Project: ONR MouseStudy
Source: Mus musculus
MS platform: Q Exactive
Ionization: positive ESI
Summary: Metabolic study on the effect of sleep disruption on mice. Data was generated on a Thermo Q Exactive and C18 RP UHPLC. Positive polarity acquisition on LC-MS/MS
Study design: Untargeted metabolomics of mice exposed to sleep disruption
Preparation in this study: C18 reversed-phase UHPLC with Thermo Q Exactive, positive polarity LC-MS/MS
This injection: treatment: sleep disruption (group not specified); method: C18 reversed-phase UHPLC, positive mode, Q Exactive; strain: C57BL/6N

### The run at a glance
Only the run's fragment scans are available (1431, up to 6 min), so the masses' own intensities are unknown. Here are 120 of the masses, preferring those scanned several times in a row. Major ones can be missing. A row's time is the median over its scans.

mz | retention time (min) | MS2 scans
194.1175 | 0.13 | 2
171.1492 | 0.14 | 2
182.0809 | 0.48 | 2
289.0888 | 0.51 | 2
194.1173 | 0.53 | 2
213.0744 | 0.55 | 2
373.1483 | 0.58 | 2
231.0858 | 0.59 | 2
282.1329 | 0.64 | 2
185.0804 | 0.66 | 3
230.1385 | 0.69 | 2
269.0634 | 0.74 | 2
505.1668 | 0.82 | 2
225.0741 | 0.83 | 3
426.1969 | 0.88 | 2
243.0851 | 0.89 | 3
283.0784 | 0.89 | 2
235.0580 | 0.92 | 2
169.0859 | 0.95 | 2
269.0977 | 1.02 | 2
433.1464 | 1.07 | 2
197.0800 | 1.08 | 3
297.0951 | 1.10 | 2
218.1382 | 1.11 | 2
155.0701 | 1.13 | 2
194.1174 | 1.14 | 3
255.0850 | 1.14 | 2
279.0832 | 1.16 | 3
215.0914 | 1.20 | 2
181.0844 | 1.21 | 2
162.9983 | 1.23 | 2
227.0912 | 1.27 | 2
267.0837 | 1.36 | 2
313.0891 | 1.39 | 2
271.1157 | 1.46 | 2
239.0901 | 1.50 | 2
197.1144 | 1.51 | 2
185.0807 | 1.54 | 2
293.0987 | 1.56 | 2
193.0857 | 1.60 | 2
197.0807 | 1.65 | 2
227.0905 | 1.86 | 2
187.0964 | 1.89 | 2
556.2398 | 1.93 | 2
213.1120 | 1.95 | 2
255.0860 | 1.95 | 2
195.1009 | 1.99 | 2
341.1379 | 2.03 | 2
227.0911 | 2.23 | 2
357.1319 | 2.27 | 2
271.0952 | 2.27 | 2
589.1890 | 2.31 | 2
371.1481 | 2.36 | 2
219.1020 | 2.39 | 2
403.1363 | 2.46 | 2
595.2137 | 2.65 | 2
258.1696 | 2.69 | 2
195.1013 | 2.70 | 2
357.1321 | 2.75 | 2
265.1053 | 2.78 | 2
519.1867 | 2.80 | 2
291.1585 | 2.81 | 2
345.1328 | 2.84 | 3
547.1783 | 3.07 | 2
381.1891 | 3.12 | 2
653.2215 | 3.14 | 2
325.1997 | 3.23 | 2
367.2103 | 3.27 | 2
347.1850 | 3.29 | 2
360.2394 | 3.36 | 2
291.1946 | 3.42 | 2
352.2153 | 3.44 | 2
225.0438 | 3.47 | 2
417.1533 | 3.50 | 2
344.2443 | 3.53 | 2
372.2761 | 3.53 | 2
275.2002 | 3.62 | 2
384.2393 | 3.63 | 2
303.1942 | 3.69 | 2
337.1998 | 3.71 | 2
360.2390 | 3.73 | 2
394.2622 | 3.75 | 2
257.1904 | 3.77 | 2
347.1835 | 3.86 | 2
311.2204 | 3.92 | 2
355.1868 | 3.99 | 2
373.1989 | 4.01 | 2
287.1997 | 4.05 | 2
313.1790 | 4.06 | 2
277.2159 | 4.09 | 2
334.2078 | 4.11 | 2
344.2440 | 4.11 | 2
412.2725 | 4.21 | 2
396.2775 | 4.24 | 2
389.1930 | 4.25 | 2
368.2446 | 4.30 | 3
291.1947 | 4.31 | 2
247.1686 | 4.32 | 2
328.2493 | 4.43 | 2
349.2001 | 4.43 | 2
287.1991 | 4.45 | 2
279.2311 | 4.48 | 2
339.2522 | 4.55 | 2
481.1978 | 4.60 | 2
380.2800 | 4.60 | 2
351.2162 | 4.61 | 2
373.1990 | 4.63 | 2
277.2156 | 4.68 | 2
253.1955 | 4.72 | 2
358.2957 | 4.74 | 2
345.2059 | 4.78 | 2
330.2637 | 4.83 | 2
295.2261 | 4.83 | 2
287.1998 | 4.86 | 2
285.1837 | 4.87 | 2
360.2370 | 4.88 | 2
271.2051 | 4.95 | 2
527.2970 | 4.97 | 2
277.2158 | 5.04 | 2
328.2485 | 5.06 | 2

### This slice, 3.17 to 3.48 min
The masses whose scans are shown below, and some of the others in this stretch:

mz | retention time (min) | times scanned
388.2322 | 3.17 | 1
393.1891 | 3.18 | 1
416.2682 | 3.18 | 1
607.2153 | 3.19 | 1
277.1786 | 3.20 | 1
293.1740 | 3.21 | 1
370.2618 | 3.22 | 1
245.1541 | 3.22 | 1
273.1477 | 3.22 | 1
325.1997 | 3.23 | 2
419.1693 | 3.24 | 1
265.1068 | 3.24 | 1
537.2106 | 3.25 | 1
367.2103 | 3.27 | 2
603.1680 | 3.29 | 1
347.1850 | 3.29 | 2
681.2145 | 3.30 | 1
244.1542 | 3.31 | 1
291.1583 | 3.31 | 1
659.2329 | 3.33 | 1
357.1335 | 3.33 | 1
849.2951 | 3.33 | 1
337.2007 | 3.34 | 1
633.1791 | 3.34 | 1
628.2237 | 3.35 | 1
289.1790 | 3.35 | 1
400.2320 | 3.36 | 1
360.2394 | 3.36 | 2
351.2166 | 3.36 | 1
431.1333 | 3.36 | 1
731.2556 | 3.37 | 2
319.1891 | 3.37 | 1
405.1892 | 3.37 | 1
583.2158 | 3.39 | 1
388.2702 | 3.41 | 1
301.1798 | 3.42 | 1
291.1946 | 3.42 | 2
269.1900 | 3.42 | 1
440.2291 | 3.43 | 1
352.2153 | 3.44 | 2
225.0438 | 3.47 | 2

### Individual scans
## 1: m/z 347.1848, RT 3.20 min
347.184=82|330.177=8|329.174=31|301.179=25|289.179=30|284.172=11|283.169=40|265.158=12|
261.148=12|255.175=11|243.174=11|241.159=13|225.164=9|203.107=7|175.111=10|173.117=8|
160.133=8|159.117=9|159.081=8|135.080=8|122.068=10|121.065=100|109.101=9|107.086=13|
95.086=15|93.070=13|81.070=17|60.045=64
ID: C20H27O5+; most likely C20H26O5 as [M+H]+. No structure assigned.
Annotated peaks:
  81.070 = C6H9+
  93.070 = C7H9+
  95.086 = C7H11+
  107.086 = C8H11+
  109.101 = C8H13+
  121.065 = C8H9O+
  135.080 = C9H11O+
  159.081 = C11H11O+
  159.117 = C12H15+
  173.117 = C9H17O3+
  175.111 = C12H15O+
  203.107 = C13H15O2+
  225.164 = C17H21+
  241.159 = C17H21O+
  243.174 = C17H23O+
  255.175 = C18H23O+
  261.148 = C16H21O3+
  265.158 = C19H21O+
  283.169 = C19H23O2+
  289.179 = C18H25O3+
  301.179 = C19H25O3+
  329.174 = C20H25O4+
  347.184 = precursor

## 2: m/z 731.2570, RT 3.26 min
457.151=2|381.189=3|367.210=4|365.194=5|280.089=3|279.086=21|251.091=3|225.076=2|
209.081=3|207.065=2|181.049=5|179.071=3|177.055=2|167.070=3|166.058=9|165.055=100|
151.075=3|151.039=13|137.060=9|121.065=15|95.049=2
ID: Best ion formula, uncertain: C36H43O16+.
Annotated peaks:
  121.065 = C8H9O+
  137.060 = C8H9O2+
  151.039 = C8H7O3+
  165.055 = C9H9O3+
  181.049 = C9H9O4+
  279.086 = C14H15O6+

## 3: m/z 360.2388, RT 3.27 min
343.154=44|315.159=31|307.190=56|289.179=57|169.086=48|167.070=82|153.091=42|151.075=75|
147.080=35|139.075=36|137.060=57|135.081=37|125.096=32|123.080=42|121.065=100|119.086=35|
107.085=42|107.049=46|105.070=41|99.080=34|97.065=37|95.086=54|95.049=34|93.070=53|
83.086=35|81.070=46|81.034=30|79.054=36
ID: C18H34NO6+; most likely C18H30O6 as [M+NH4]+. No structure assigned.
Annotated peaks:
  79.054 = C6H7+
  81.034 = C5H5O+
  81.070 = C6H9+
  83.086 = C6H11+
  93.070 = C7H9+
  95.049 = C6H7O+
  95.086 = C7H11+
  97.065 = C6H9O+
  99.080 = C6H11O+
  105.070 = C8H9+
  107.049 = C7H7O+
  107.085 = C8H11+
  119.086 = C9H11+
  121.065 = C8H9O+
  123.080 = C8H11O+
  125.096 = C8H13O+
  135.081 = C9H11O+
  137.060 = C8H9O2+
  139.075 = C8H11O2+
  147.080 = C10H11O+
  151.075 = C9H11O2+
  153.091 = C9H13O2+
  167.070 = C9H11O3+
  169.086 = C9H13O3+
  289.179 = C18H25O3+
  307.190 = C18H27O4+

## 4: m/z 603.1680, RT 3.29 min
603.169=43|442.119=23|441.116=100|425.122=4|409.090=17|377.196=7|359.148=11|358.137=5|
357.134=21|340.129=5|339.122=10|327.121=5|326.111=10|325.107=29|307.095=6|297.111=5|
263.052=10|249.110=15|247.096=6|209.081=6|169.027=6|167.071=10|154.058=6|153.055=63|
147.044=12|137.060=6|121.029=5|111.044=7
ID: C27H32NaO14+; most likely C27H32O14 as [M+Na]+. No structure assigned.
Annotated peaks:
  111.044 = C6H7O2+
  121.029 = C7H5O2+
  137.060 = C8H9O2+
  147.044 = C9H7O2+
  153.055 = C8H9O3+
  167.071 = C9H11O3+
  169.027 = C9H6NaO2+
  209.081 = C11H13O4+
  247.096 = C14H15O4+
  249.110 = C12H18NaO4+
  263.052 = C11H12NaO6+
  307.095 = C17H16NaO4+
  325.107 = C19H17O5+
  339.122 = C20H19O5+
  357.134 = C20H21O6+
  377.196 = C21H29O6+
  409.090 = C20H18NaO8+
  441.116 = C21H22NaO9+
  603.169 = precursor

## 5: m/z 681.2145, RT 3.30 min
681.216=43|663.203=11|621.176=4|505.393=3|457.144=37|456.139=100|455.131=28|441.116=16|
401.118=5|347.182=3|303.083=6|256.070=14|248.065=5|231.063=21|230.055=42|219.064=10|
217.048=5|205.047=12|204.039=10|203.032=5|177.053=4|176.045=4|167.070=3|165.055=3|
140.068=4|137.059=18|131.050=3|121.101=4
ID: C33H38NaO14+; most likely C33H38O14 as [M+Na]+. No structure assigned.
Annotated peaks:
  137.059 = C8H9O2+
  177.053 = C8H10NaO3+
  203.032 = C9H8NaO4+
  204.039 = C9H9NaO4+•
  205.047 = C9H10NaO4+
  217.048 = C10H10NaO4+
  219.064 = C12H11O4+
  230.055 = C11H11NaO4+•
  231.063 = C11H12NaO4+
  256.070 = C13H13NaO4+•
  303.083 = C14H16NaO6+
  663.203 = C33H36NaO13+
  681.216 = precursor

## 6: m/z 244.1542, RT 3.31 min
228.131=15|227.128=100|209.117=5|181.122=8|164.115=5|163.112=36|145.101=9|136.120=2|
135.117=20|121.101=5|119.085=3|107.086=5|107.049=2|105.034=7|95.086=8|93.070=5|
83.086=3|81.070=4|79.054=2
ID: Ion formula C12H22NO4+; adduct and structure open.
Annotated peaks:
  93.070 = C7H9+
  95.086 = C7H11+
  105.034 = C7H5O+
  107.086 = C8H11+
  121.101 = C9H13+
  135.117 = C10H15+
  145.101 = C11H13+
  163.112 = C11H15O+
  181.122 = C11H17O2+
  209.117 = C12H17O3+
  227.128 = C12H19O4+

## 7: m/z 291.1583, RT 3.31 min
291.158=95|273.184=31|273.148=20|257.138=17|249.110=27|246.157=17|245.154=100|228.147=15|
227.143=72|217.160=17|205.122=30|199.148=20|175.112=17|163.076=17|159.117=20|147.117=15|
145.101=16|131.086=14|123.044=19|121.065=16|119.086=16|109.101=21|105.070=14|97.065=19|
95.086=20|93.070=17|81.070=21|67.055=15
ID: Ion formula C17H23O4+; adduct and structure open.
Annotated peaks:
  67.055 = C5H7+
  81.070 = C6H9+
  93.070 = C7H9+
  95.086 = C7H11+
  97.065 = C6H9O+
  105.070 = C8H9+
  109.101 = C8H13+
  119.086 = C9H11+
  121.065 = C8H9O+
  123.044 = C7H7O2+
  131.086 = C10H11+
  145.101 = C11H13+
  147.117 = C11H15+
  159.117 = C12H15+
  163.076 = C10H11O2+
  175.112 = C12H15O+
  199.148 = C15H19+
  205.122 = C13H17O2+
  217.160 = C15H21O+
  227.143 = C16H19O+
  245.154 = C16H21O2+
  273.148 = C17H21O3+
  291.158 = precursor

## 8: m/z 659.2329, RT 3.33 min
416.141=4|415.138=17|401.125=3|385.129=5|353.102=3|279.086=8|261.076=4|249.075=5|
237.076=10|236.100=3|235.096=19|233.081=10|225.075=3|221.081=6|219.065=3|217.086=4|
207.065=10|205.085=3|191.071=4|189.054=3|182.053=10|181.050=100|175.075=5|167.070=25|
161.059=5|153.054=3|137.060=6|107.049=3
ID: Comes out with scan 5, and the two masses fit one molecule, C33H38O14, as [M+Na]+ there and [M+H]+ here. That would make the ion C33H39O14+.
Annotated peaks:
  137.060 = C8H9O2+
  161.059 = C10H9O2+
  167.070 = C9H11O3+
  175.075 = C11H11O2+
  181.050 = C9H9O4+
  207.065 = C11H11O4+
  221.081 = C12H13O4+
  233.081 = C13H13O4+
  235.096 = C13H15O4+
  237.076 = C12H13O5+
  249.075 = C13H13O5+
  279.086 = C14H15O6+
  385.129 = C21H21O7+
  415.138 = C22H23O8+

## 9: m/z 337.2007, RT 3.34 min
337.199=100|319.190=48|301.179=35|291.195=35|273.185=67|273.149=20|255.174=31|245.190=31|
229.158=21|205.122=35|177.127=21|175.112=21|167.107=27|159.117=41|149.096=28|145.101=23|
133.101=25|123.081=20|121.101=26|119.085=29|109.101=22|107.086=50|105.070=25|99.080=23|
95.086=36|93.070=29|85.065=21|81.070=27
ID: C19H29O5+; most likely C19H28O5 as [M+H]+. No structure assigned.
Annotated peaks:
  81.070 = C6H9+
  85.065 = C5H9O+
  93.070 = C7H9+
  95.086 = C7H11+
  99.080 = C6H11O+
  105.070 = C8H9+
  107.086 = C8H11+
  109.101 = C8H13+
  119.085 = C9H11+
  121.101 = C9H13+
  123.081 = C8H11O+
  133.101 = C10H13+
  145.101 = C11H13+
  149.096 = C10H13O+
  159.117 = C12H15+
  167.107 = C10H15O2+
  175.112 = C12H15O+
  177.127 = C12H17O+
  205.122 = C13H17O2+
  229.158 = C16H21O+
  245.190 = C17H25O+
  255.174 = C18H23O+
  273.149 = C17H21O3+
  273.185 = C18H25O2+
  291.195 = C18H27O3+
  301.179 = C19H25O3+
  319.190 = C19H27O4+
  337.199 = precursor

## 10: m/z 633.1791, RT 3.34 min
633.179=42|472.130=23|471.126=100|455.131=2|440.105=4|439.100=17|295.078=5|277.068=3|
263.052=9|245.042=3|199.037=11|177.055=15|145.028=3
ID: C28H34NaO15+; most likely C28H34O15 as [M+Na]+. No structure assigned.
Annotated peaks:
  177.055 = C10H9O3+
  199.037 = C10H8NaO3+
  263.052 = C11H12NaO6+
  295.078 = C12H16NaO7+
  439.100 = C21H20NaO9+
  471.126 = C22H24NaO10+
  633.179 = precursor
Candidates for C28H34O15 [M+Na]+, with the chance of each:
  COC(=O)CC1C(C(=O)OC)=COC(OC2OC(CO)C(O)C(O)C2O)C1=CCOC(=O)C=Cc1ccc(O)c(OC)c1 (in silico), p=0.15
  none of these, p=0.85

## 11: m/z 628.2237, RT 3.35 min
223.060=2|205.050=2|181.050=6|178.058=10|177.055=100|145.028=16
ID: Elutes with scan 10, and together they fit one molecule, C28H34O15, as [M+Na]+ there and [M+NH4]+ here. So this ion is probably C28H38NO15+.
Annotated peaks:
  145.028 = C9H5O2+
  177.055 = C10H9O3+
  181.050 = C9H9O4+

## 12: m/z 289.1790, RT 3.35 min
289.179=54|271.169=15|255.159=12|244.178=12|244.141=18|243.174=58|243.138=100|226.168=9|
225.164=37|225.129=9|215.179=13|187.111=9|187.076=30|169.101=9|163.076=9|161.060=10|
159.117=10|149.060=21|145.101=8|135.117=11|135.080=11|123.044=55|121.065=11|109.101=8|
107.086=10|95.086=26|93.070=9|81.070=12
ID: Ion formula C18H25O3+; adduct and structure open.
Annotated peaks:
  81.070 = C6H9+
  93.070 = C7H9+
  95.086 = C7H11+
  107.086 = C8H11+
  109.101 = C8H13+
  121.065 = C8H9O+
  123.044 = C7H7O2+
  135.080 = C9H11O+
  135.117 = C10H15+
  145.101 = C11H13+
  149.060 = C9H9O2+
  159.117 = C12H15+
  161.060 = C10H9O2+
  163.076 = C10H11O2+
  169.101 = C13H13+
  187.076 = C12H11O2+
  187.111 = C13H15O+
  215.179 = C16H23+
  225.164 = C17H21+
  243.138 = C16H19O2+
  243.174 = C17H23O+
  271.169 = C18H23O2+
  289.179 = precursor

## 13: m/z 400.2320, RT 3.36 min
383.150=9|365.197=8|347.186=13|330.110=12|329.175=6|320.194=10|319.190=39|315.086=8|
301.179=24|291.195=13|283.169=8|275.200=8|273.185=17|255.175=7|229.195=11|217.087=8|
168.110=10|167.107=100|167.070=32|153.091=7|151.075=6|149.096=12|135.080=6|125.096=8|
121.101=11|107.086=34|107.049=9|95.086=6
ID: C20H34NO7+; most likely C20H30O7 as [M+NH4]+. No structure assigned.
Annotated peaks:
  95.086 = C7H11+
  107.049 = C7H7O+
  107.086 = C8H11+
  121.101 = C9H13+
  125.096 = C8H13O+
  135.080 = C9H11O+
  149.096 = C10H13O+
  151.075 = C9H11O2+
  153.091 = C9H13O2+
  167.070 = C9H11O3+
  167.107 = C10H15O2+
  217.087 = C13H13O3+
  229.195 = C17H25+
  255.175 = C18H23O+
  273.185 = C18H25O2+
  275.200 = C18H27O2+
  283.169 = C19H23O2+
  291.195 = C18H27O3+
  301.179 = C19H25O3+
  319.190 = C19H27O4+
  329.175 = C20H25O4+
  347.186 = C20H27O5+
  365.197 = C20H29O6+

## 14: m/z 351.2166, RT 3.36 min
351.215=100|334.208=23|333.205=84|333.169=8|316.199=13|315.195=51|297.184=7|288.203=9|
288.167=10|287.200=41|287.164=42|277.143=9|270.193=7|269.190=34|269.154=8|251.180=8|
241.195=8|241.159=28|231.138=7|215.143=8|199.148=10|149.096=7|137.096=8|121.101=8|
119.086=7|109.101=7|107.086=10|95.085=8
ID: Ion formula C20H31O5+; adduct and structure open.
Annotated peaks:
  95.085 = C7H11+
  107.086 = C8H11+
  109.101 = C8H13+
  119.086 = C9H11+
  121.101 = C9H13+
  137.096 = C9H13O+
  149.096 = C10H13O+
  199.148 = C15H19+
  215.143 = C15H19O+
  231.138 = C15H19O2+
  241.159 = C17H21O+
  241.195 = C18H25+
  251.180 = C19H23+
  269.154 = C18H21O2+
  269.190 = C19H25O+
  277.143 = C16H21O4+
  287.164 = C18H23O3+
  287.200 = C19H27O2+
  297.184 = C20H25O2+
  315.195 = C20H27O3+
  333.205 = C20H29O4+
  351.215 = precursor

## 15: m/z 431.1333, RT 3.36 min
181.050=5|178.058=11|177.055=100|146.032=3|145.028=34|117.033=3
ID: C22H23O9+; most likely C22H22O9 as [M+H]+. No structure assigned.
Annotated peaks:
  145.028 = C9H5O2+
  177.055 = C10H9O3+
  181.050 = C9H9O4+
Candidates for C22H22O9 [M+H]+, with the chance of each:
  COc1cc(C=CC(=O)OCC(CO)OC(=O)C=Cc2ccc(O)c(O)c2)ccc1O, p=0.25
  COc1cc(C=CC(=O)OCC(O)COC(=O)C=Cc2ccc(O)c(O)c2)ccc1O (in silico), p=0.09
  none of these, p=0.66

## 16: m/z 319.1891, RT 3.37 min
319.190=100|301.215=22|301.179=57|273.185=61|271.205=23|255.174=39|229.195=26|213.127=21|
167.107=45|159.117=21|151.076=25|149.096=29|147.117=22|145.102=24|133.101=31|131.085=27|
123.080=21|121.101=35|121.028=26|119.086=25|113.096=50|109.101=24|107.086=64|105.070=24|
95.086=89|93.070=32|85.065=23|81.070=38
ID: Elutes with scan 9, and the two masses fit one molecule, C19H28O5, as [M+H]+ there and [M+H-H2O]+ here. That would make the ion C19H27O4+.
Annotated peaks:
  81.070 = C6H9+
  85.065 = C5H9O+
  93.070 = C7H9+
  95.086 = C7H11+
  105.070 = C8H9+
  107.086 = C8H11+
  109.101 = C8H13+
  113.096 = C7H13O+
  119.086 = C9H11+
  121.028 = C7H5O2+
  121.101 = C9H13+
  123.080 = C8H11O+
  131.085 = C10H11+
  133.101 = C10H13+
  145.102 = C11H13+
  147.117 = C11H15+
  149.096 = C10H13O+
  151.076 = C9H11O2+
  159.117 = C12H15+
  167.107 = C10H15O2+
  213.127 = C15H17O+
  229.195 = C17H25+
  255.174 = C18H23O+
  273.185 = C18H25O2+
  301.179 = C19H25O3+
  319.190 = precursor

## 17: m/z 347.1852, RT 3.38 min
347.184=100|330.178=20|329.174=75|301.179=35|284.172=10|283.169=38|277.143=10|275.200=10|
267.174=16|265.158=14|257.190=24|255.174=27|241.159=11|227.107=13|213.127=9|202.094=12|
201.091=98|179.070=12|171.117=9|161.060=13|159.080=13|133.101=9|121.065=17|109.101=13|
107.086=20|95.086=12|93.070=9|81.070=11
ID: Appears at about the same time as scan 13, and the two masses fit one molecule, C20H30O7, as [M+NH4]+ there and [M+H-2H2O]+ here. That would make the ion C20H27O5+.
Annotated peaks:
  81.070 = C6H9+
  93.070 = C7H9+
  95.086 = C7H11+
  107.086 = C8H11+
  109.101 = C8H13+
  121.065 = C8H9O+
  133.101 = C10H13+
  159.080 = C11H11O+
  161.060 = C10H9O2+
  171.117 = C13H15+
  179.070 = C10H11O3+
  201.091 = C13H13O2+
  213.127 = C15H17O+
  227.107 = C15H15O2+
  241.159 = C17H21O+
  255.174 = C18H23O+
  257.190 = C18H25O+
  265.158 = C19H21O+
  267.174 = C19H23O+
  275.200 = C18H27O2+
  277.143 = C16H21O4+
  283.169 = C19H23O2+
  301.179 = C19H25O3+
  329.174 = C20H25O4+
  347.184 = precursor

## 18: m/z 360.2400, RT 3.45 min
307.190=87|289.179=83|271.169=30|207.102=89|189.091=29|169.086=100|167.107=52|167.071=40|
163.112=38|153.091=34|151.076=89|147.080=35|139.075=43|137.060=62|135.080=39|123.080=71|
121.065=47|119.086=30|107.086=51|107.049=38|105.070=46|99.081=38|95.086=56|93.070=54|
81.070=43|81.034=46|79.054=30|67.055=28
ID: Best ion formula, uncertain: C18H34NO6+. A better scan would help confirm this.
Annotated peaks:
  67.055 = C5H7+
  79.054 = C6H7+
  81.034 = C5H5O+
  81.070 = C6H9+
  93.070 = C7H9+
  95.086 = C7H11+
  99.081 = C6H11O+
  105.070 = C8H9+
  107.049 = C7H7O+
  107.086 = C8H11+
  119.086 = C9H11+
  121.065 = C8H9O+
  123.080 = C8H11O+
  135.080 = C9H11O+
  137.060 = C8H9O2+
  139.075 = C8H11O2+
  147.080 = C10H11O+
  151.076 = C9H11O2+
  153.091 = C9H13O2+
  163.112 = C11H15O+
  167.071 = C9H11O3+
  167.107 = C10H15O2+
  169.086 = C9H13O3+
  189.091 = C12H13O2+
  271.169 = C18H23O2+
  289.179 = C18H25O3+
  307.190 = C18H27O4+

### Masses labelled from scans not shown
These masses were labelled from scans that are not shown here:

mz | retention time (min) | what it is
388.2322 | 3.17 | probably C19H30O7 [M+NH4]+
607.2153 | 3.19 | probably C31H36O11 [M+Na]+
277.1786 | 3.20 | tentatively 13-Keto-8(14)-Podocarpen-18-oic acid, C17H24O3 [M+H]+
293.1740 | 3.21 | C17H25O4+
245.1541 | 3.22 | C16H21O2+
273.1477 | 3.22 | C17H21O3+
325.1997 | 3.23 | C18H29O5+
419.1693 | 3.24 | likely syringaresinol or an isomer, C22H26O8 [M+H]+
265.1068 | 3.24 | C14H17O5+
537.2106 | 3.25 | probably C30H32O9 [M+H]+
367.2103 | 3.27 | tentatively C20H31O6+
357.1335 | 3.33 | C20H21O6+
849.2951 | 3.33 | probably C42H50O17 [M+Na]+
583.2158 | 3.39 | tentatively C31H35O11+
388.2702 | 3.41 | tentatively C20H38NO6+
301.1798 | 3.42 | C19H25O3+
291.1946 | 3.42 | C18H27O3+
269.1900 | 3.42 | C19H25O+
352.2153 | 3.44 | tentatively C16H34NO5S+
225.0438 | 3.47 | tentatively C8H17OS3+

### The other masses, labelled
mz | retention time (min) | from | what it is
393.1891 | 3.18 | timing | probably [M+Na]+ of the molecule that gives 388.2322 (C19H30O7)
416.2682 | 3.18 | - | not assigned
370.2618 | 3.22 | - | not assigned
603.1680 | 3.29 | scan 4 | probably C27H32O14 [M+Na]+
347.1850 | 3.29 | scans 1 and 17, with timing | probably [M+H-2H2O]+ of the molecule that gives 400.2320 (C20H30O7)
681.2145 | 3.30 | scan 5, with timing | probably [M+Na]+ of the molecule that gives 659.2329 (C33H38O14)
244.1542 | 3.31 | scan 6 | C12H22NO4+
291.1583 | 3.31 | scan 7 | C17H23O4+
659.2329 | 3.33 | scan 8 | probably C33H38O14 [M+H]+
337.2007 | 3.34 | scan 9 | probably C19H28O5 [M+H]+
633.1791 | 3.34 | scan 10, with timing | probably [M+Na]+ of the molecule that gives 628.2237 (C28H34O15)
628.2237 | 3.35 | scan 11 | probably C28H34O15 [M+NH4]+
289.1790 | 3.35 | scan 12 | C18H25O3+
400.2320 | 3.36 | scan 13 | probably C20H30O7 [M+NH4]+
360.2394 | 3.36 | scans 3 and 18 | probably C18H30O6 [M+NH4]+
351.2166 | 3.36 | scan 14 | C20H31O5+
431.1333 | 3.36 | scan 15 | probably C22H22O9 [M+H]+
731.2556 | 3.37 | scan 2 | tentatively C36H43O16+
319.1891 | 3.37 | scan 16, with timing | probably [M+H-H2O]+ of the molecule that gives 337.2007 (C19H28O5)
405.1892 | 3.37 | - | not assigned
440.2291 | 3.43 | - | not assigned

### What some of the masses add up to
- At 3.17 min, 2 masses probably come from one molecule, C19H30O7: 388.2322 [M+NH4]+ and 393.1891 [M+Na]+.
- At 3.33 min, 2 masses probably come from one molecule, C33H38O14: 659.2329 [M+H]+ and 681.2145 [M+Na]+.
- At 3.34 min, 2 masses probably come from one molecule, C19H28O5: 337.2007 [M+H]+ and 319.1891 [M+H-H2O]+.
- At 3.35 min, 2 masses probably come from one molecule, C28H34O15: 628.2237 [M+NH4]+ and 633.1791 [M+Na]+.
- At 3.36 min, 2 masses probably come from one molecule, C20H30O7: 400.2320 [M+NH4]+ and 347.1850 [M+H-2H2O]+.